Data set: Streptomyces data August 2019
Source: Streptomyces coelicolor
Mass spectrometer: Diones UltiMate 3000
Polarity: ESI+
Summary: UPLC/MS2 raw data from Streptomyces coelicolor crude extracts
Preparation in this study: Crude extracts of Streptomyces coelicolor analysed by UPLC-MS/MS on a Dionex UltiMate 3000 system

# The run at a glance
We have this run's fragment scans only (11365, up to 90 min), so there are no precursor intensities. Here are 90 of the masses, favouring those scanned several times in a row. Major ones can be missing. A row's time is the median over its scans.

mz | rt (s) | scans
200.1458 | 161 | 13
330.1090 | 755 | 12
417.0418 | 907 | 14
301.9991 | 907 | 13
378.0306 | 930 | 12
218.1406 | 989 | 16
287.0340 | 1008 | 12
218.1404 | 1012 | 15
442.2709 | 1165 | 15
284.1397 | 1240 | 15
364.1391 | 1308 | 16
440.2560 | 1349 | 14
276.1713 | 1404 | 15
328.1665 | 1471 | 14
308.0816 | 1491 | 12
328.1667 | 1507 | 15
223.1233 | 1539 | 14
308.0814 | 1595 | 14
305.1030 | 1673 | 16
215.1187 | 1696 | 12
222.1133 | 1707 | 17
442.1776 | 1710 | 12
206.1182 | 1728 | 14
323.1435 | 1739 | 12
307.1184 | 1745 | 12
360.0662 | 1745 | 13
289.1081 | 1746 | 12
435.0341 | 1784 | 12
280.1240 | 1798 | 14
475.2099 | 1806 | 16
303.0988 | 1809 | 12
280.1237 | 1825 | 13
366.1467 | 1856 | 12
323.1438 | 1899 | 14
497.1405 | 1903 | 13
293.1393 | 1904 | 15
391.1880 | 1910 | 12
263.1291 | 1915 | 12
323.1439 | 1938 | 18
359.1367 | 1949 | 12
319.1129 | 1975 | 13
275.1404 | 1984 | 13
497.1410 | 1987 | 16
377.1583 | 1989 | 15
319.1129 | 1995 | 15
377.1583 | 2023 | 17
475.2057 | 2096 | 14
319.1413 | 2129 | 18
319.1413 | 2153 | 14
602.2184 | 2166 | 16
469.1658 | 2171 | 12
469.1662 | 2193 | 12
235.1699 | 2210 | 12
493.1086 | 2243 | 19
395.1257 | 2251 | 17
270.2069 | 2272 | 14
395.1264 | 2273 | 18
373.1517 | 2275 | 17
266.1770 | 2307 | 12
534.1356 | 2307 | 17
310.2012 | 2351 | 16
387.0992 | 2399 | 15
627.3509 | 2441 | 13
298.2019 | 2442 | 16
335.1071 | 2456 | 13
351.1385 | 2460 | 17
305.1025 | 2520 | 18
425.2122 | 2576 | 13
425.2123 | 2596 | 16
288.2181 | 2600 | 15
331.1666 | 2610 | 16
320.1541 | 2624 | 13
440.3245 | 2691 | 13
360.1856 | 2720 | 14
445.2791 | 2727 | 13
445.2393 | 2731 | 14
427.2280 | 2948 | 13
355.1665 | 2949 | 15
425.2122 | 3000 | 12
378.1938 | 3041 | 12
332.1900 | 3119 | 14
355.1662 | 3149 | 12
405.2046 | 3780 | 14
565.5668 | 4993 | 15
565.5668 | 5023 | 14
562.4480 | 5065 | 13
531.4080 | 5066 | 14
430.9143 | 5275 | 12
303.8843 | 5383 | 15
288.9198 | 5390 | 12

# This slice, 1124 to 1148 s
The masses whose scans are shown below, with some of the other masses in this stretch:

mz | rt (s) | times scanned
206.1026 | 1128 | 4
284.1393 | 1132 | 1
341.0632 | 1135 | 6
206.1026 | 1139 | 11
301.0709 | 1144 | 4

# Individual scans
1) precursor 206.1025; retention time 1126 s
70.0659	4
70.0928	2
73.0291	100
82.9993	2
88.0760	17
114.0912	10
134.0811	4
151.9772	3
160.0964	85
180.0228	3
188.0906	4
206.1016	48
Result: Likely formula C8H15NO5 ([M+H]+, ion C8H16NO5+). Class: Carboxylic acids and derivatives.
Annotated peaks:
- 73.0291 C3H5O2+
- 88.0760 C4H10NO+
- 114.0912 C6H12NO+ loss of C2H4O4
- 134.0811 C5H12NO3+ loss of C3H4O2
- 160.0964 C7H14NO3+ loss of CH2O2
- 206.1016 C8H16NO5+ (precursor)
Chance of each structure for C8H15NO5 [M+H]+:
- O=COCCN(CCO)CCOC=O (in silico): 0.12
- none of these: 0.88

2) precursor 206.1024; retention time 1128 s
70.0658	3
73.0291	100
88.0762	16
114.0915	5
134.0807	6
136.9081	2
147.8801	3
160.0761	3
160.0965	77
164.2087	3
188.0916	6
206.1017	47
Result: Likely formula C8H15NO5 ([M+H]+, ion C8H16NO5+).
Annotated peaks:
- 73.0291 C3H5O2+
- 88.0762 C4H10NO+
- 114.0915 C6H12NO+ loss of C2H4O4
- 134.0807 C5H12NO3+ loss of C3H4O2
- 160.0965 C7H14NO3+ loss of CH2O2
- 188.0916 C8H14NO4+ loss of H2O
- 206.1017 C8H16NO5+ (precursor)
Chance of each structure for C8H15NO5 [M+H]+:
- O=COCCN(CCO)CCOC=O (in silico): 0.12
- none of these: 0.88

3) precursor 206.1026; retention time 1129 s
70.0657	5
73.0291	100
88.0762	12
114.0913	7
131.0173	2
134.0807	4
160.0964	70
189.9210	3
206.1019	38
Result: Likely formula C8H15NO5 ([M+H]+, ion C8H16NO5+).
Annotated peaks:
- 70.0657 C4H8N+
- 73.0291 C3H5O2+
- 88.0762 C4H10NO+
- 114.0913 C6H12NO+ loss of C2H4O4
- 160.0964 C7H14NO3+ loss of CH2O2
- 206.1019 C8H16NO5+ (precursor)
Chance of each structure for C8H15NO5 [M+H]+:
- O=COCCN(CCO)CCOC=O (in silico): 0.12
- none of these: 0.88

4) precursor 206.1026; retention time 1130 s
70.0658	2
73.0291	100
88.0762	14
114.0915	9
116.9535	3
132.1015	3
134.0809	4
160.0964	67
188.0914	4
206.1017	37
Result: Likely formula C8H15NO5 ([M+H]+, ion C8H16NO5+).
Annotated peaks:
- 73.0291 C3H5O2+
- 88.0762 C4H10NO+
- 114.0915 C6H12NO+ loss of C2H4O4
- 134.0809 C5H12NO3+ loss of C3H4O2
- 160.0964 C7H14NO3+ loss of CH2O2
- 206.1017 C8H16NO5+ (precursor)
Chance of each structure for C8H15NO5 [M+H]+:
- O=COCCN(CCO)CCOC=O (in silico): 0.12
- none of these: 0.88

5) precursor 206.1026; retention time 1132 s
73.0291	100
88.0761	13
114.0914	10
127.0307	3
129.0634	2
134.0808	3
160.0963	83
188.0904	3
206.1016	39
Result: Likely formula C8H15NO5 ([M+H]+, ion C8H16NO5+).
Annotated peaks:
- 73.0291 C3H5O2+
- 88.0761 C4H10NO+
- 114.0914 C6H12NO+ loss of C2H4O4
- 160.0963 C7H14NO3+ loss of CH2O2
- 206.1016 C8H16NO5+ (precursor)
Chance of each structure for C8H15NO5 [M+H]+:
- O=COCCN(CCO)CCOC=O (in silico): 0.12
- none of these: 0.88

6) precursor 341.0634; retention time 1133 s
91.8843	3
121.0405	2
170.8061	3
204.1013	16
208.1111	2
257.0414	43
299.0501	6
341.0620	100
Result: Likely formula C16H14O7 ([M+Na]+, ion C16H14NaO7+). Another ion of the same compound would help confirm this.
Annotated peaks:
- 257.0414 C12H10NaO5+ loss of C4H4O2
- 299.0501 C14H12NaO6+ loss of C2H2O
- 341.0620 C16H14NaO7+ (precursor)

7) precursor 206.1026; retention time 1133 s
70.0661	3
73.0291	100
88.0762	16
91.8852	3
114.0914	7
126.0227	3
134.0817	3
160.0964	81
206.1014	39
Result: Likely formula C8H15NO5 ([M+H]+, ion C8H16NO5+). Class: Carboxylic acids and derivatives.
Annotated peaks:
- 73.0291 C3H5O2+
- 88.0762 C4H10NO+
- 114.0914 C6H12NO+ loss of C2H4O4
- 160.0964 C7H14NO3+ loss of CH2O2
- 206.1014 C8H16NO5+ (precursor)
Chance of each structure for C8H15NO5 [M+H]+:
- O=COCCN(CCO)CCOC=O (in silico): 0.12
- none of these: 0.88

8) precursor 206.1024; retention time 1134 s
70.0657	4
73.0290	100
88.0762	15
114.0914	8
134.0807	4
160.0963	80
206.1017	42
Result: Likely formula C8H15NO5 ([M+H]+, ion C8H16NO5+).
Annotated peaks:
- 70.0657 C4H8N+
- 73.0290 C3H5O2+
- 88.0762 C4H10NO+
- 114.0914 C6H12NO+ loss of C2H4O4
- 134.0807 C5H12NO3+ loss of C3H4O2
- 160.0963 C7H14NO3+ loss of CH2O2
- 206.1017 C8H16NO5+ (precursor)
Chance of each structure for C8H15NO5 [M+H]+:
- O=COCCN(CCO)CCOC=O (in silico): 0.12
- none of these: 0.88

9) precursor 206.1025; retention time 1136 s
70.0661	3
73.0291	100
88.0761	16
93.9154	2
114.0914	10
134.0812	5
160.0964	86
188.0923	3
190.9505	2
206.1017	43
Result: Likely formula C8H15NO5 ([M+H]+, ion C8H16NO5+). Class: Carboxylic acids and derivatives.
Annotated peaks:
- 73.0291 C3H5O2+
- 88.0761 C4H10NO+
- 114.0914 C6H12NO+ loss of C2H4O4
- 134.0812 C5H12NO3+ loss of C3H4O2
- 160.0964 C7H14NO3+ loss of CH2O2
- 206.1017 C8H16NO5+ (precursor)
Chance of each structure for C8H15NO5 [M+H]+:
- O=COCCN(CCO)CCOC=O (in silico): 0.12
- none of these: 0.88

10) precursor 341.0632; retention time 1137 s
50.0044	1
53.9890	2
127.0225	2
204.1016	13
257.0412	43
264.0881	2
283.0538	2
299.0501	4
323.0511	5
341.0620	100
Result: Likely formula C16H14O7 ([M+Na]+, ion C16H14NaO7+). Another ion of the same compound would help confirm this.
Annotated peaks:
- 257.0412 C12H10NaO5+ loss of C4H4O2
- 299.0501 C14H12NaO6+ loss of C2H2O
- 323.0511 C16H12NaO6+ loss of H2O
- 341.0620 C16H14NaO7+ (precursor)

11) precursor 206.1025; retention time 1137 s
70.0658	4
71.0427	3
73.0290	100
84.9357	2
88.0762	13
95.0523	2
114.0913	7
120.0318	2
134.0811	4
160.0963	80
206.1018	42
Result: Likely formula C8H15NO5 ([M+H]+, ion C8H16NO5+).
Annotated peaks:
- 73.0290 C3H5O2+
- 88.0762 C4H10NO+
- 114.0913 C6H12NO+ loss of C2H4O4
- 134.0811 C5H12NO3+ loss of C3H4O2
- 160.0963 C7H14NO3+ loss of CH2O2
- 206.1018 C8H16NO5+ (precursor)
Chance of each structure for C8H15NO5 [M+H]+:
- O=COCCN(CCO)CCOC=O (in silico): 0.12
- none of these: 0.88

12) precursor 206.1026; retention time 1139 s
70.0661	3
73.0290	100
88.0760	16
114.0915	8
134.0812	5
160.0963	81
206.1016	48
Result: Likely formula C8H15NO5 ([M+H]+, ion C8H16NO5+).
Annotated peaks:
- 73.0290 C3H5O2+
- 88.0760 C4H10NO+
- 114.0915 C6H12NO+ loss of C2H4O4
- 134.0812 C5H12NO3+ loss of C3H4O2
- 160.0963 C7H14NO3+ loss of CH2O2
- 206.1016 C8H16NO5+ (precursor)
Chance of each structure for C8H15NO5 [M+H]+:
- O=COCCN(CCO)CCOC=O (in silico): 0.12
- none of these: 0.88

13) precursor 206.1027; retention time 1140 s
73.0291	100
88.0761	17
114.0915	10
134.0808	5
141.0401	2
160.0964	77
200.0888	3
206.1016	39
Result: Likely formula C8H15NO5 ([M+H]+, ion C8H16NO5+).
Annotated peaks:
- 73.0291 C3H5O2+
- 88.0761 C4H10NO+
- 114.0915 C6H12NO+ loss of C2H4O4
- 134.0808 C5H12NO3+ loss of C3H4O2
- 160.0964 C7H14NO3+ loss of CH2O2
- 206.1016 C8H16NO5+ (precursor)
Chance of each structure for C8H15NO5 [M+H]+:
- O=COCCN(CCO)CCOC=O (in silico): 0.12
- none of these: 0.88

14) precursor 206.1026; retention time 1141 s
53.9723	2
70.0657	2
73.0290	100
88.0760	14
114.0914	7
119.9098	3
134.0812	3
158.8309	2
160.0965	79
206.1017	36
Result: Likely formula C8H15NO5 ([M+H]+, ion C8H16NO5+). Class: Carboxylic acids and derivatives.
Annotated peaks:
- 73.0290 C3H5O2+
- 88.0760 C4H10NO+
- 114.0914 C6H12NO+ loss of C2H4O4
- 160.0965 C7H14NO3+ loss of CH2O2
- 206.1017 C8H16NO5+ (precursor)
Chance of each structure for C8H15NO5 [M+H]+:
- O=COCCN(CCO)CCOC=O (in silico): 0.12
- none of these: 0.88

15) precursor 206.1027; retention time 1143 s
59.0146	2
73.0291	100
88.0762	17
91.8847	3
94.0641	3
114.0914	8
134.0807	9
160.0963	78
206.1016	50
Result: Likely formula C8H15NO5 ([M+H]+, ion C8H16NO5+).
Annotated peaks:
- 73.0291 C3H5O2+
- 88.0762 C4H10NO+
- 114.0914 C6H12NO+ loss of C2H4O4
- 134.0807 C5H12NO3+ loss of C3H4O2
- 160.0963 C7H14NO3+ loss of CH2O2
- 206.1016 C8H16NO5+ (precursor)
Chance of each structure for C8H15NO5 [M+H]+:
- O=COCCN(CCO)CCOC=O (in silico): 0.12
- none of these: 0.88

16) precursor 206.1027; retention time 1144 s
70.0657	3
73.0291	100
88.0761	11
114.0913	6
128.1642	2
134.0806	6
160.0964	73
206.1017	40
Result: Likely formula C8H15NO5 ([M+H]+, ion C8H16NO5+).
Annotated peaks:
- 73.0291 C3H5O2+
- 88.0761 C4H10NO+
- 114.0913 C6H12NO+ loss of C2H4O4
- 134.0806 C5H12NO3+ loss of C3H4O2
- 160.0964 C7H14NO3+ loss of CH2O2
- 206.1017 C8H16NO5+ (precursor)
Chance of each structure for C8H15NO5 [M+H]+:
- O=COCCN(CCO)CCOC=O (in silico): 0.12
- none of these: 0.88

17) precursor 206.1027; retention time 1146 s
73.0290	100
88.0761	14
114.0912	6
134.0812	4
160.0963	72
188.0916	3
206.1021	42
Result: Likely formula C8H15NO5 ([M+H]+, ion C8H16NO5+). Class: Carboxylic acids and derivatives.
Annotated peaks:
- 73.0290 C3H5O2+
- 88.0761 C4H10NO+
- 114.0912 C6H12NO+ loss of C2H4O4
- 134.0812 C5H12NO3+ loss of C3H4O2
- 160.0963 C7H14NO3+ loss of CH2O2
- 206.1021 C8H16NO5+ (precursor)
Chance of each structure for C8H15NO5 [M+H]+:
- O=COCCN(CCO)CCOC=O (in silico): 0.12
- none of these: 0.88

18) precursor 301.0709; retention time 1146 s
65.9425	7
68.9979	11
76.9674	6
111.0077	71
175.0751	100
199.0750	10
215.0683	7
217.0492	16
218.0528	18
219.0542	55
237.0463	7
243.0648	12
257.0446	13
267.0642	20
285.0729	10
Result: Composition C16H13O6+; not identified further.

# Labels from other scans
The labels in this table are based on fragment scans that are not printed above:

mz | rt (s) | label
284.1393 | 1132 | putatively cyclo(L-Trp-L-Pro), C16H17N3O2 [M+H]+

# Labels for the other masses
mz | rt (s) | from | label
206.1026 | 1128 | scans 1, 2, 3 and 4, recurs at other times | probably C8H15NO5 [M+H]+ (perhaps background, or a peak's tail)
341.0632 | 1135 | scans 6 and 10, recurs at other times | probably C16H14O7 [M+Na]+ (perhaps background, or a peak's tail)
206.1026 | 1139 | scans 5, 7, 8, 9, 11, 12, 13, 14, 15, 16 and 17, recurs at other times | probably C8H15NO5 [M+H]+ (perhaps background, or a peak's tail)
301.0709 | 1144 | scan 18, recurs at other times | probably C16H13O6+ (perhaps background, or a peak's tail)